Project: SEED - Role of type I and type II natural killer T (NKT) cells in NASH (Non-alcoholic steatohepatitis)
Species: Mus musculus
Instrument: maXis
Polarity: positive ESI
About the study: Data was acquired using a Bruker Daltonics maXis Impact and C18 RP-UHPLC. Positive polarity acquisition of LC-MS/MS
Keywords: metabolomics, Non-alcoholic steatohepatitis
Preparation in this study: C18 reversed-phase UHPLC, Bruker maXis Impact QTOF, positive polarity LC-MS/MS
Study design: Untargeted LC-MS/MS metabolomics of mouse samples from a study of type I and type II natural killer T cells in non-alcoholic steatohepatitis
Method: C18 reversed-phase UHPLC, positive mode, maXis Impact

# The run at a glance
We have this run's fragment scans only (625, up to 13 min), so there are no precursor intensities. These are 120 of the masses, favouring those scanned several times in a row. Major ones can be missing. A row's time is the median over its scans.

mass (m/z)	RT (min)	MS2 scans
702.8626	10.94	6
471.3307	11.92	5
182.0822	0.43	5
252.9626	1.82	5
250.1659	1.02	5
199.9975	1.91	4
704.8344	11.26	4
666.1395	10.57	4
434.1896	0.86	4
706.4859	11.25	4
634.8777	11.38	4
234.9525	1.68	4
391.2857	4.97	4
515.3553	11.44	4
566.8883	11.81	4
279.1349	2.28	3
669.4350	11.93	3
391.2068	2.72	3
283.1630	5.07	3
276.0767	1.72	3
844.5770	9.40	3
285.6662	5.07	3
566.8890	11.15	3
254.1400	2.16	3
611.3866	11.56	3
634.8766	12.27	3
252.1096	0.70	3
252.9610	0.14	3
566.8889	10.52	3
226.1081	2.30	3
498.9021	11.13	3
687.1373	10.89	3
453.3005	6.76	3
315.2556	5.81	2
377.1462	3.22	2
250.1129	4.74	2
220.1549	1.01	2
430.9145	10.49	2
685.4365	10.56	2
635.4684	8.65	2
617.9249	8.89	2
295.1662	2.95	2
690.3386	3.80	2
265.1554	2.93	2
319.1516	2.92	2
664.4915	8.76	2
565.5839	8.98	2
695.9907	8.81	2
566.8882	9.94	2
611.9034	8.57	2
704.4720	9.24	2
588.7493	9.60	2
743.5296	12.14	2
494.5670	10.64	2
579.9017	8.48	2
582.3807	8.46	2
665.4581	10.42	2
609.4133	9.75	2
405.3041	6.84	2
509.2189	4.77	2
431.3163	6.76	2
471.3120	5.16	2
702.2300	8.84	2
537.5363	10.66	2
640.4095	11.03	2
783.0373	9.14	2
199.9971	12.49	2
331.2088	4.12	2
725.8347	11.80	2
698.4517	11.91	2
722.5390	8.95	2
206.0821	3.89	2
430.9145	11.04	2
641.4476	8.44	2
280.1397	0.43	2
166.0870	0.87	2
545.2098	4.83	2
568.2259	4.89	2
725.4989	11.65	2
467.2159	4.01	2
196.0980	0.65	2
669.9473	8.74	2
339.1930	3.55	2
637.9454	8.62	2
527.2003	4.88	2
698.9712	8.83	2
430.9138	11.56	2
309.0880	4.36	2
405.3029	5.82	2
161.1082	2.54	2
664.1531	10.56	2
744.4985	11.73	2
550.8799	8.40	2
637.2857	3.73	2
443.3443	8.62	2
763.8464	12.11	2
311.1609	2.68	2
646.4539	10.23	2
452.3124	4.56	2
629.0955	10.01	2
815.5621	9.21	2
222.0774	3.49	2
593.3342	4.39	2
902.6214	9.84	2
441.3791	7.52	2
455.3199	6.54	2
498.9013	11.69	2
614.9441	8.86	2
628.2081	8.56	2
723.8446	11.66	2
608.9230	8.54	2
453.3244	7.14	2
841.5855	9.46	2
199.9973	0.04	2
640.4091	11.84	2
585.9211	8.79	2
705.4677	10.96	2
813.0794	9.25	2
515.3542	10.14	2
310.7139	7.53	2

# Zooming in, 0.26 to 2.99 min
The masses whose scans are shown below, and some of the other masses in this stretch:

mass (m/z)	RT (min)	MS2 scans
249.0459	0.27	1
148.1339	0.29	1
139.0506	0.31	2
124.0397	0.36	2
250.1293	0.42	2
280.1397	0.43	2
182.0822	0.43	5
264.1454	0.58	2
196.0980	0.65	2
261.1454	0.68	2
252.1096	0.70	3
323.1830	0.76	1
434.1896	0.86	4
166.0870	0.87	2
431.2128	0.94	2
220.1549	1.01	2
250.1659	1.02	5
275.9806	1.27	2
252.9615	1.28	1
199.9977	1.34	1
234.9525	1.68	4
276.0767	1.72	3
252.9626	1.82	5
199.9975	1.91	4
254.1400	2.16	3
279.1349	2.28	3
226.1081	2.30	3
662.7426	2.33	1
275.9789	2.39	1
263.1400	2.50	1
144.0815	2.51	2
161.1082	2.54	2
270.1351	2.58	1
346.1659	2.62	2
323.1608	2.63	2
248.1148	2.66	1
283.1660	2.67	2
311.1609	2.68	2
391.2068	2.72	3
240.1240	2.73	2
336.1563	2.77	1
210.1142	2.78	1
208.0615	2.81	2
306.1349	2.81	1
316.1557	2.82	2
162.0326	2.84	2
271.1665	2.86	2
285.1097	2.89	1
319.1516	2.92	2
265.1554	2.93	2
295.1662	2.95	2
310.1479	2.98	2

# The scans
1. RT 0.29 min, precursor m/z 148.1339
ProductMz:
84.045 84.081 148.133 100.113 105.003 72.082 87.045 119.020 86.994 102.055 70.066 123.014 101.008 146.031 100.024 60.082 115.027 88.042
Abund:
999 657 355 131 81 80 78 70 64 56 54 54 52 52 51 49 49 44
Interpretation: Best ion formula, uncertain: C7H18NO2+. This spectrum alone may not be enough to confirm it.

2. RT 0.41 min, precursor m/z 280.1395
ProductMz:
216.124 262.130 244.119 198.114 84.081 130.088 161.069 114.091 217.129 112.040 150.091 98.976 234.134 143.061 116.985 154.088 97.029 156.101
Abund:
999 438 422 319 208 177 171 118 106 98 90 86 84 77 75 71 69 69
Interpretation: C11H22NO7+; most likely C11H21NO7 as [M+H]+. No structure assigned. (p = 0.96). Class: Carboxylic acids and derivatives.
Assigned peaks:
- 84.081 = C5H10N+ (loss of C6H12O7)
- 97.029 = C5H5O2+
- 112.040 = C5H6NO2+
- 114.091 = C6H12NO+ (loss of C5H10O6)
- 130.088 = C6H12NO2+ (loss of C5H10O5)
- 150.091 = C9H12NO+
- 154.088 = C8H12NO2+
- 198.114 = C10H16NO3+
- 216.124 = C10H18NO4+ (loss of CH2O2 + H2O)
- 234.134 = C10H20NO5+ (loss of CH2O2)
- 244.119 = C11H18NO5+ (loss of 2 H2O)
- 262.130 = C11H20NO6+ (loss of H2O)
Chance of each structure for C11H21NO7 [M+H]+:
- CC(C)C(NCC(=O)C(O)C(O)C(O)CO)C(=O)O: 0.22
- N-(1-Deoxy-1-fructosyl)valine, CC(C)C(NCC1(O)OC(CO)C(O)C1O)C(=O)O: 0.20
- N-(1-deoxy-fructopyranos-1-yl)-valine betaine, CC(C)C(NCC1(O)OCC(O)C(O)C1O)C(=O)O: 0.19
- CC(C)C(NC(C=O)C(O)C(O)C(O)CO)C(=O)O: 0.08
- not listed: 0.31

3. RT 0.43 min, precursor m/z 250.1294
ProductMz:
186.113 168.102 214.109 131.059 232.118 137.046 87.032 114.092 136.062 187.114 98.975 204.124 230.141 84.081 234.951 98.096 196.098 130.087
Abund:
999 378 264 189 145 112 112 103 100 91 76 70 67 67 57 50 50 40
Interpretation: C10H20NO6+; most likely C10H19NO6 as [M+H]+. No structure assigned. (p = 0.97). Class: Carboxylic acids and derivatives.
Assigned peaks:
- 84.081 = C5H10N+ (loss of C5H10O6)
- 98.096 = C6H12N+ (loss of C4H8O6)
- 114.092 = C6H12NO+ (loss of C4H8O5)
- 130.087 = C6H12NO2+ (loss of C4H8O4)
- 136.062 = C4H10NO4+ (loss of C6H10O2)
- 137.046 = C4H9O5+ (loss of C6H11NO)
- 168.102 = C9H14NO2+
- 186.113 = C9H16NO3+ (loss of CH2O2 + H2O)
- 196.098 = C10H14NO3+ (loss of 3 H2O)
- 204.124 = C9H18NO4+ (loss of CH2O2)
- 214.109 = C10H16NO4+ (loss of 2 H2O)
- 232.118 = C10H18NO5+ (loss of H2O)
Chance of each structure for C10H19NO6 [M+H]+:
- CC(C)C(NCC(=O)C(O)C(O)CO)C(=O)O: 0.10
- CC(C)C(NCC1(O)OCC(O)C1O)C(=O)O (in silico): 0.06
- CC(C)C(NC(C=O)C(O)C(O)CO)C(=O)O (in silico): 0.03
- not listed: 0.81

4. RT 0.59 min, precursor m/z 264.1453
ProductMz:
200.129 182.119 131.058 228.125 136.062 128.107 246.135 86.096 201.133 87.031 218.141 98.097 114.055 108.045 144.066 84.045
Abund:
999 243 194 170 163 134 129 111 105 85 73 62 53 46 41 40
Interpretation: C11H22NO6+; most likely C11H21NO6 as [M+H]+. No structure assigned. (p = 0.97). Class: Carboxylic acids and derivatives.
Assigned peaks:
- 84.045 = C4H6NO+ (loss of C7H16O5)
- 86.096 = C5H12N+ (loss of C6H10O6)
- 98.097 = C6H12N+ (loss of C5H10O6)
- 108.045 = C6H6NO+
- 114.055 = C5H8NO2+ (loss of C6H14O4)
- 128.107 = C7H14NO+ (loss of C4H8O5)
- 144.066 = C6H10NO3+ (loss of C5H12O3)
- 182.119 = C10H16NO2+
- 200.129 = C10H18NO3+ (loss of CH2O2 + H2O)
- 218.141 = C10H20NO4+ (loss of CH2O2)
- 228.125 = C11H18NO4+ (loss of 2 H2O)
- 246.135 = C11H20NO5+ (loss of H2O)
Chance of each structure for C11H21NO6 [M+H]+:
- CC(C)CC(NCC(=O)C(O)C(O)CO)C(=O)O: 0.19
- CC(C)CC(NCC1(O)OCC(O)C1O)C(=O)O (in silico): 0.16
- not listed: 0.65

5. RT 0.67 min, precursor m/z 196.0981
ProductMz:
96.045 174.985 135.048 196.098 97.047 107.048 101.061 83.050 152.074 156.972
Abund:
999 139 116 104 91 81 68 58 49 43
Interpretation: Ion formula C10H14NO3+; adduct and structure open. A better scan would help confirm this. (p = 0.97).
Assigned peaks:
- 83.050 = C5H7O+ (loss of C5H7NO2)
- 96.045 = C5H6NO+ (loss of C5H8O2)
- 101.061 = C5H9O2+ (loss of C5H5NO)
- 107.048 = C7H7O+ (loss of C3H7NO2)
- 196.098 = C10H14NO3+ (precursor)

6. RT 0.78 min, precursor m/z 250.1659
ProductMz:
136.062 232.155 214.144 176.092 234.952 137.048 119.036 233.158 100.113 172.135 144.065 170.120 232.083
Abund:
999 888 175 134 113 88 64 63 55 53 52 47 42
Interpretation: Best ion formula, uncertain: C11H24NO5+. (p = 0.50).
Assigned peaks:
- 100.113 = C6H14N+ (loss of C5H10O5)
- 119.036 = C4H7O4+ (loss of C7H17NO)
- 136.062 = C4H10NO4+ (loss of C7H14O)
- 172.135 = C9H18NO2+ (loss of C2H6O3)
- 176.092 = C7H14NO4+ (loss of C4H10O)
- 214.144 = C11H20NO3+ (loss of 2 H2O)
- 232.155 = C11H22NO4+ (loss of H2O)
Chance of each structure for C11H23NO5 [M+H]+:
- 3,4,5,6-tetrahydroxy-2-(pentylamino)hexanal, CCCCCNC(C=O)C(O)C(O)C(O)CO: 0.40
- not listed: 0.60

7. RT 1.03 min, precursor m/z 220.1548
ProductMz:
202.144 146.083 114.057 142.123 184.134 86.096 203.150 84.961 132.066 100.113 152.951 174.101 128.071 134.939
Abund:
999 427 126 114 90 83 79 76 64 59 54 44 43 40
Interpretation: Tentatively Miglustat, CCCCN1CC(O)C(O)C(O)C1CO (C10H21NO4, [M+H]+). (p = 0.51).
Assigned peaks:
- 86.096 = C5H12N+ (loss of C5H10O4)
- 100.113 = C6H14N+ (loss of C4H8O4)
- 132.066 = C5H10NO3+ (loss of C5H12O)
- 142.123 = C8H16NO+ (loss of C2H6O3)
- 146.083 = C6H12NO3+ (loss of C4H10O)
- 184.134 = C10H18NO2+ (loss of 2 H2O)
- 202.144 = C10H20NO3+ (loss of H2O)
Chance of each structure for C10H21NO4 [M+H]+:
- Miglustat, CCCCN1CC(O)C(O)C(O)C1CO: 0.51
- CCCCCN1CC(O)C(O)C(O)C1O (in silico): 0.04
- not listed: 0.45

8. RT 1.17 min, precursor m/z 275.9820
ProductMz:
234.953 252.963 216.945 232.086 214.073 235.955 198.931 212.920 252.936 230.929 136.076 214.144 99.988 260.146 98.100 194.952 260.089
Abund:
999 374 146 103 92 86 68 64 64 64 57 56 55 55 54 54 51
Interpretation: Likely inorganic or metal-containing ion. (p = 0.80)

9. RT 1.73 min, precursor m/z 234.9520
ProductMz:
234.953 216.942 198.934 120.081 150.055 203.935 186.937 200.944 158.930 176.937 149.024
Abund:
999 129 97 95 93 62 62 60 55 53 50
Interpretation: Likely inorganic or metal-containing ion. (p = 0.80)

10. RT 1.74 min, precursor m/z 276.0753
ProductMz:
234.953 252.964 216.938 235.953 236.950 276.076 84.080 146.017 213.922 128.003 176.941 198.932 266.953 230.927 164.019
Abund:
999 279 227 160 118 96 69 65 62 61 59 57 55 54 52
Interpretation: Likely metal adduct ion. (p = 0.71)

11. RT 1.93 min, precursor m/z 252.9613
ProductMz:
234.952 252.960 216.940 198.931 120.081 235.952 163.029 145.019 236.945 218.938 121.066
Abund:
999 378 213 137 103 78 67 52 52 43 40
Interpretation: Likely inorganic or metal-containing ion. (p = 0.80)

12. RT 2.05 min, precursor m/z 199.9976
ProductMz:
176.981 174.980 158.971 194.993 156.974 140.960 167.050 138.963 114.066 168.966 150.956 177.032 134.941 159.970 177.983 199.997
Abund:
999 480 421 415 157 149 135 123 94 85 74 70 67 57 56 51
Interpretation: Likely inorganic or metal-containing ion. (p = 0.80)

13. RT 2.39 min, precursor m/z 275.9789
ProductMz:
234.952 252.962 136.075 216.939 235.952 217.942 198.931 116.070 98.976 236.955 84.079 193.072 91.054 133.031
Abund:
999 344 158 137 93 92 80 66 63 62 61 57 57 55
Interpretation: Likely inorganic or metal-containing ion. (p = 0.80)

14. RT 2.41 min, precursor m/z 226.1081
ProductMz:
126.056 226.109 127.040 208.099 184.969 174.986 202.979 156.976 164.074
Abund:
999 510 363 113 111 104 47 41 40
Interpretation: C11H16NO4+; most likely C11H15NO4 as [M+H]+. No structure assigned. (p = 0.94).
Assigned peaks:
- 126.056 = C6H8NO2+ (loss of C5H8O2)
- 127.040 = C6H7O3+ (loss of C5H9NO)
- 208.099 = C11H14NO3+ (loss of H2O)
- 226.109 = C11H16NO4+ (precursor)
Chance of each structure for C11H15NO4 [M+H]+:
- 5-(3-hydroxy-2-methyl-4-oxo-1-pyridinyl)pentanoic acid, Cc1c(O)c(=O)ccn1CCCCC(=O)O: 0.22
- not listed: 0.78

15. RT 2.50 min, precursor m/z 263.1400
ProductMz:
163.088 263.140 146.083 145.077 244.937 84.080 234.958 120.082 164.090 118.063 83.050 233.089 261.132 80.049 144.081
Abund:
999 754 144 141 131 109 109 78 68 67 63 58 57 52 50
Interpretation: Best ion formula, uncertain: C14H19N2O3+. (p = 0.72).
Assigned peaks:
- 80.049 = C5H6N+ (loss of C9H13NO3)
- 83.050 = C5H7O+ (loss of C9H12N2O2)
- 120.082 = C8H10N+ (loss of C6H9NO3)
- 144.081 = C10H10N+ (loss of C4H9NO3)
- 145.077 = C9H9N2+ (loss of C5H10O3)
- 146.083 = C6H12NO3+ (loss of C8H7N)
- 163.088 = C9H11N2O+ (loss of C5H8O2)
- 263.140 = C14H19N2O3+ (precursor)

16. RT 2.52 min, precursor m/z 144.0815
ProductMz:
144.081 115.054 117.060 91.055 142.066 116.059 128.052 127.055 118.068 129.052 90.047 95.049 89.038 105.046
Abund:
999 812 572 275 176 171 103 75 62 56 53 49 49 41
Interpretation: Ion formula C10H10N+; adduct and structure open. (p = 1.00). Class: Indoles and derivatives.
Assigned peaks:
- 89.038 = C7H5+ (loss of C3H5N)
- 91.055 = C7H7+ (loss of C3H3N)
- 115.054 = C9H7+ (loss of CH3N)
- 127.055 = C10H7+ (loss of NH3)
- 144.081 = C10H10N+ (precursor)

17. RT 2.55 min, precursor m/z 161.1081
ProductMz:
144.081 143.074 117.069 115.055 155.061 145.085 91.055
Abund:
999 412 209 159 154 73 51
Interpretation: Likely Tryptamine, NCCc1c[nH]c2ccccc12 (C10H12N2, [M+H]+). (p = 0.83). Class: Indoles and derivatives.
Assigned peaks:
- 91.055 = C7H7+ (loss of C3H6N2)
- 115.055 = C9H7+ (loss of CH6N2)
- 143.074 = C10H9N+•
- 144.081 = C10H10N+ (loss of NH3)
Chance of each structure for C10H12N2 [M+H]+:
- Tryptamine, NCCc1c[nH]c2ccccc12: 0.83
- not listed: 0.17

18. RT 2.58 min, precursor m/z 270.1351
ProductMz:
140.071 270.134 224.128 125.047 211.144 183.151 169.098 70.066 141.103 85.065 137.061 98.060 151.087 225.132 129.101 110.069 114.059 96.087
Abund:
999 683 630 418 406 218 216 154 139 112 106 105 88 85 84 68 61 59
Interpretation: C13H20NO5+; most likely C13H19NO5 as [M+H]+. No structure assigned. A better scan would help confirm this. (p = 0.87).
Assigned peaks:
- 70.066 = C4H8N+
- 85.065 = C5H9O+ (loss of C8H11NO4)
- 98.060 = C5H8NO+ (loss of C8H12O4)
- 125.047 = C6H7NO2+•
- 137.061 = C8H9O2+ (loss of C5H11NO3)
- 140.071 = C7H10NO2+ (loss of C6H10O3)
- 224.128 = C12H18NO3+ (loss of CH2O2)
- 270.134 = C13H20NO5+ (precursor)

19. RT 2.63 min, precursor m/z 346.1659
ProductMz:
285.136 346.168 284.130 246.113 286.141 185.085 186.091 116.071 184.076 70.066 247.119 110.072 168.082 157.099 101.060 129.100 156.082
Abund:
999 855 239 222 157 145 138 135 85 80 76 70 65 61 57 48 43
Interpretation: Low-mass fragments fit 116.071 C5H10NO2+, 70.066 C4H8N+. Formula: undetermined. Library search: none.

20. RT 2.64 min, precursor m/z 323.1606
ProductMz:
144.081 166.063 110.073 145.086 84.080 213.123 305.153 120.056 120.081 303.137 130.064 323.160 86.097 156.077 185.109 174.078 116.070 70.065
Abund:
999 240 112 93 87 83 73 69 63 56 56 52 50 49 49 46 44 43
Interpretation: Candidate ion formulas, none certain: C16H23N2O5+, score 0.63. The first would be C16H22N2O5 as [M+H]+. Under C16H23N2O5+: peaks explained: 305.153 C16H21N2O4+, 213.123 C10H17N2O3+, 185.109 C12H13N2+, 144.081 C10H10N+, 120.081 C8H10N+, 86.097 C5H12N+, 84.080 C5H10N+, 70.065 C4H8N+. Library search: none.

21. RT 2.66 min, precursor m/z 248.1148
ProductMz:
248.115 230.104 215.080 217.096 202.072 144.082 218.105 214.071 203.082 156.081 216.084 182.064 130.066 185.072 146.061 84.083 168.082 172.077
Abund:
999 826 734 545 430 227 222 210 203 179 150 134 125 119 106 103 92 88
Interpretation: Best ion formula, uncertain: C11H14N5O2+. (p = 0.55).
Assigned peaks:
- 130.066 = C9H8N+ (loss of C2H6N4O2)
- 146.061 = C9H8NO+ (loss of C2H6N4O)
- 202.072 = C9H8N5O+ (loss of C2H6O)
- 215.080 = C10H9N5O+•
- 217.096 = C10H11N5O+•
- 218.105 = C10H12N5O+ (loss of CH2O)
- 230.104 = C11H12N5O+ (loss of H2O)
- 248.115 = C11H14N5O2+ (precursor)
Chance of each structure for C11H13N5O2 [M+H]+:
- CC(CO)c1cn2c3nc[nH]c3c(=O)n(C)c2n1 (in silico): 0.13
- not listed: 0.87

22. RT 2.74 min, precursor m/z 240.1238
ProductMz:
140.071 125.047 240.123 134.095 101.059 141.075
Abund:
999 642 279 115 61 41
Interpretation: C12H18NO4+; most likely C12H17NO4 as [M+H]+. No structure assigned. (p = 0.97).
Assigned peaks:
- 101.059 = C5H9O2+ (loss of C7H9NO2)
- 125.047 = C6H7NO2+•
- 140.071 = C7H10NO2+ (loss of C5H8O2)
- 240.123 = C12H18NO4+ (precursor)

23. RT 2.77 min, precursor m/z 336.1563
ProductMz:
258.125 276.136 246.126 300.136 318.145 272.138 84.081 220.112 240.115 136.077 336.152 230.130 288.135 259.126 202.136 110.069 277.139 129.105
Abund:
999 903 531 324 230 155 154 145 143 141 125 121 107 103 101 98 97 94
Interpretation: C16H22N3O5+; most likely C16H21N3O5 as [M+H]+. No structure assigned. (p = 0.85).
Assigned peaks:
- 84.081 = C5H10N+
- 136.077 = C8H10NO+
- 202.136 = C12H16N3+ (loss of C4H6O5)
- 220.112 = C13H16O3+•
- 230.130 = C13H16N3O+ (loss of C3H6O4)
- 240.115 = C14H14N3O+
- 258.125 = C14H16N3O2+ (loss of C2H6O3)
- 272.138 = C12H20N2O5+•
- 276.136 = C14H18N3O3+ (loss of C2H4O2)
- 288.135 = C15H18N3O3+ (loss of CH4O2)
- 300.136 = C16H18N3O3+ (loss of 2 H2O)
- 318.145 = C16H20N3O4+ (loss of H2O)

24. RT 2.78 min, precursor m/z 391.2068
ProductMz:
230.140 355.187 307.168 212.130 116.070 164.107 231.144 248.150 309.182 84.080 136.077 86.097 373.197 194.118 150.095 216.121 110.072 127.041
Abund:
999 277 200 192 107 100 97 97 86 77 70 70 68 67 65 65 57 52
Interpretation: C17H31N2O8+; most likely C17H30N2O8 as [M+H]+. No structure assigned. (p = 0.93). Class: Carboxylic acids and derivatives.
Assigned peaks:
- 84.080 = C5H10N+
- 86.097 = C5H12N+
- 116.070 = C5H10NO2+
- 136.077 = C8H10NO+
- 164.107 = C10H14NO+
- 194.118 = C11H16NO2+ (loss of C6H15NO6)
- 212.130 = C11H18NO3+ (loss of C6H13NO5)
- 230.140 = C11H20NO4+ (loss of C6H11NO4)
- 248.150 = C11H22NO5+ (loss of C6H9NO3)
- 307.168 = C16H23N2O4+
- 309.182 = C16H25N2O4+
- 355.187 = C17H27N2O6+ (loss of 2 H2O)
- 373.197 = C17H29N2O7+ (loss of H2O)
Chance of each structure for C17H30N2O8 [M+H]+:
- CC(C)CC(NCC(=O)C(O)C(O)C(O)CO)C(=O)N1CCCC1C(=O)O (in silico): 0.12
- CCC(C)C(NCC(=O)C(O)C(O)C(O)CO)C(=O)N1CCCC1C(=O)O (in silico): 0.04
- not listed: 0.84

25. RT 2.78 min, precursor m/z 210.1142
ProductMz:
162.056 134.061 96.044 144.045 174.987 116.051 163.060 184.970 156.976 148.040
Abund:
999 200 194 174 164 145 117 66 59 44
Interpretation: Ion formula C11H16NO3+; adduct and structure open. (p = 0.99).
Assigned peaks:
- 96.044 = C5H6NO+ (loss of C6H10O2)
- 116.051 = C8H6N+
- 134.061 = C8H8NO+ (loss of C3H8O2)
- 144.045 = C9H6NO+
- 148.040 = C8H6NO2+
- 162.056 = C9H8NO2+

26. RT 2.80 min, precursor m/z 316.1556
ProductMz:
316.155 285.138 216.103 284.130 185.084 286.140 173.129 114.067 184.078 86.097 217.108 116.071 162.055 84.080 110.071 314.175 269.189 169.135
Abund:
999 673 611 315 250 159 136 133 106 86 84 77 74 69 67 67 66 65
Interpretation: Precursor loses CH4O to 284.130. Low-mass fragments fit 169.135 C9H17N2O+, 116.071 C5H10NO2+, 86.097 C5H12N+, 84.080 C5H10N+. Formula: undetermined. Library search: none.

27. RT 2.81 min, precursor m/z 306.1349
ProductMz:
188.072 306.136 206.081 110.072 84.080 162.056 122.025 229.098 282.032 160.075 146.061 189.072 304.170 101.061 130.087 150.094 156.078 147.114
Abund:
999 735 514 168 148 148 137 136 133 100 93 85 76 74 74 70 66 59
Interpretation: C16H20NO5+; most likely C16H19NO5 as [M+H]+. No structure assigned. (p = 0.76).
Assigned peaks:
- 84.080 = C5H10N+
- 101.061 = C5H9O2+
- 122.025 = C6H4NO2+ (loss of C10H16O3)
- 130.087 = C6H12NO2+ (loss of C10H8O3)
- 146.061 = C9H8NO+ (loss of C7H12O4)
- 160.075 = C10H10NO+ (loss of C6H10O4)
- 162.056 = C9H8NO2+ (loss of C7H12O3)
- 188.072 = C11H10NO2+ (loss of C5H10O3)
- 189.072 = C15H9+
- 206.081 = C11H12NO3+ (loss of C5H8O2)
- 306.136 = C16H20NO5+ (precursor)

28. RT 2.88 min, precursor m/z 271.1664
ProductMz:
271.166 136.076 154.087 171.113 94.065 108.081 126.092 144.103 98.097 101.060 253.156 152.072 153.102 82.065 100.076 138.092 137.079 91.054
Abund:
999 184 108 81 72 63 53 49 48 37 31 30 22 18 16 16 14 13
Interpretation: C13H23N2O4+; most likely C13H22N2O4 as [M+H]+. No structure assigned. (p = 0.78).
Assigned peaks:
- 82.065 = C5H8N+ (loss of C8H15NO4)
- 91.054 = C7H7+ (loss of C6H16N2O4)
- 94.065 = C6H8N+ (loss of C7H15NO4)
- 98.097 = C6H12N+ (loss of C7H11NO4)
- 100.076 = C5H10NO+ (loss of C8H13NO3)
- 101.060 = C5H9O2+ (loss of C8H14N2O2)
- 108.081 = C7H10N+ (loss of C6H13NO4)
- 126.092 = C7H12NO+ (loss of C6H11NO3)
- 136.076 = C8H10NO+ (loss of C5H13NO3)
- 138.092 = C8H12NO+ (loss of C5H11NO3)
- 144.103 = C7H14NO2+ (loss of C6H9NO2)
- 152.072 = C8H10NO2+ (loss of C5H13NO2)
- 153.102 = C8H13N2O+ (loss of C5H10O3)
- 154.087 = C8H12NO2+ (loss of C5H11NO2)
- 171.113 = C8H15N2O2+ (loss of C5H8O2)
- 253.156 = C13H21N2O3+ (loss of H2O)
- 271.166 = C13H23N2O4+ (precursor)
Chance of each structure for C13H22N2O4 [M+H]+:
- O=C(O)CCCCN=CCC=NCCCCC(=O)O (in silico): 0.10
- not listed: 0.90

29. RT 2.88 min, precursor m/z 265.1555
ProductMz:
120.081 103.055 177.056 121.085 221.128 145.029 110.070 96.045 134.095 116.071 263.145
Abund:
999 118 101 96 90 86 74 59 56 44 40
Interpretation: C14H21N2O3+; most likely C14H20N2O3 as [M+H]+. No structure assigned. (p = 0.91). Class: Carboxylic acids and derivatives.
Assigned peaks:
- 96.045 = C5H6NO+ (loss of C9H15NO2)
- 103.055 = C8H7+ (loss of C6H14N2O3)
- 116.071 = C5H10NO2+ (loss of C9H11NO)
- 120.081 = C8H10N+ (loss of C6H11NO3)
- 145.029 = C9H5O2+
- 177.056 = C10H9O3+ (loss of C4H12N2)
- 221.128 = C12H17N2O2+ (loss of C2H4O)

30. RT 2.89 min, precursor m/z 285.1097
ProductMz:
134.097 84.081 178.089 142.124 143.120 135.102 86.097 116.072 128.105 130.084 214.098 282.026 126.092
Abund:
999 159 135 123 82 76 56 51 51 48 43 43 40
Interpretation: Low-mass fragments fit 134.097 C9H12N+, 116.072 C5H10NO2+, 86.097 C5H12N+, 84.081 C5H10N+. Often a marker: 84.081 (lysine or pipecolate immonium); isomers are possible. Candidate ion formulas, none certain: C12H17N2O6+, score 0.40. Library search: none.

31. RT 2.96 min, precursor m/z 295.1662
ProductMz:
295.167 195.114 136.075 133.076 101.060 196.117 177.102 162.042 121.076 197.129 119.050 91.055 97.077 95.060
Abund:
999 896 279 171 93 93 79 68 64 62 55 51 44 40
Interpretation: Ion formula C15H23N2O4+; adduct and structure open. (p = 0.99).
Assigned peaks:
- 91.055 = C7H7+
- 95.060 = C5H7N2+
- 97.077 = C5H9N2+ (loss of C10H14O4)
- 101.060 = C5H9O2+ (loss of C10H14N2O2)
- 119.050 = C8H7O+ (loss of C7H16N2O3)
- 121.076 = C7H9N2+ (loss of C8H14O4)
- 133.076 = C8H9N2+ (loss of C7H14O4)
- 177.102 = C10H13N2O+ (loss of C5H10O3)
- 195.114 = C10H15N2O2+ (loss of C5H8O2)
- 197.129 = C10H17N2O2+ (loss of C5H6O2)
- 295.167 = C15H23N2O4+ (precursor)

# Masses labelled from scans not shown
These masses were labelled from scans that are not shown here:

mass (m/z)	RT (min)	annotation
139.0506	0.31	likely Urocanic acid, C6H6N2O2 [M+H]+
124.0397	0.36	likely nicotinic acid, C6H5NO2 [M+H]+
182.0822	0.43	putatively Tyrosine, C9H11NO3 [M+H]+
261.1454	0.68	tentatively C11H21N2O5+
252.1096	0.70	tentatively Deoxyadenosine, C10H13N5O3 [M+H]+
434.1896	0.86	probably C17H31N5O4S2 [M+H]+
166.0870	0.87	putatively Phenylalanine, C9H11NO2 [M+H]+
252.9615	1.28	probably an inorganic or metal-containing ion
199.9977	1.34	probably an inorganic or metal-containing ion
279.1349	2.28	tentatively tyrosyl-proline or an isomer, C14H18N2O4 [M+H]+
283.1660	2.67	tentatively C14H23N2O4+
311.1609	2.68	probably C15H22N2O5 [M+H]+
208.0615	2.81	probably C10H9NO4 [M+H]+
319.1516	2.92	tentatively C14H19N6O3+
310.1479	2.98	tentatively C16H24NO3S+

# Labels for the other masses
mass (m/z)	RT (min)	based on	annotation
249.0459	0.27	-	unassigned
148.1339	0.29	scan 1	tentatively C7H18NO2+
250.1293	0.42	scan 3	probably C10H19NO6 [M+H]+
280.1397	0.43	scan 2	probably C11H21NO7 [M+H]+
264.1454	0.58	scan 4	probably C11H21NO6 [M+H]+
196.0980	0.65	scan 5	probably C10H14NO3+
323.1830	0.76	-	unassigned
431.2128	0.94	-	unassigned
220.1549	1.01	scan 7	tentatively Miglustat, C10H21NO4 [M+H]+
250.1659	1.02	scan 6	tentatively C11H24NO5+
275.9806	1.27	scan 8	probably an inorganic or metal-containing ion
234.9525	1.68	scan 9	probably an inorganic or metal-containing ion
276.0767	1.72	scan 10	probably a metal adduct ion
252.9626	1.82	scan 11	probably an inorganic or metal-containing ion
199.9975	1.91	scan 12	probably an inorganic or metal-containing ion
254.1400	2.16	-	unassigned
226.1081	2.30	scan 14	probably C11H15NO4 [M+H]+
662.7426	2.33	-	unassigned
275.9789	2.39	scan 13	probably an inorganic or metal-containing ion
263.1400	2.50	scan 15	tentatively C14H19N2O3+
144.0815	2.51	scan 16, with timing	probably [M+H-NH3]+ of the molecule that gives 161.1082 (likely Tryptamine)
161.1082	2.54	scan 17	likely Tryptamine, C10H12N2 [M+H]+
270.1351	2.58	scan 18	probably C13H19NO5 [M+H]+
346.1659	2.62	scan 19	unassigned
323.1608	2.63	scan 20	unassigned
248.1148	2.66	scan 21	tentatively C11H14N5O2+
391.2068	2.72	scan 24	probably C17H30N2O8 [M+H]+
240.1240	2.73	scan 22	probably C12H17NO4 [M+H]+
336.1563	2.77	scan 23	probably C16H21N3O5 [M+H]+
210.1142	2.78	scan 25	C11H16NO3+
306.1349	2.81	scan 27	probably C16H19NO5 [M+H]+
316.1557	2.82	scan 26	unassigned
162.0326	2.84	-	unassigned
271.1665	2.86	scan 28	probably C13H22N2O4 [M+H]+
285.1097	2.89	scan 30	unassigned
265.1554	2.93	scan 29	probably C14H20N2O3 [M+H]+
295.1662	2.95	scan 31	C15H23N2O4+

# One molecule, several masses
- At 2.54 min, 2 masses probably come from one molecule, likely Tryptamine (C10H12N2): 161.1082 [M+H]+ and 144.0815 [M+H-NH3]+.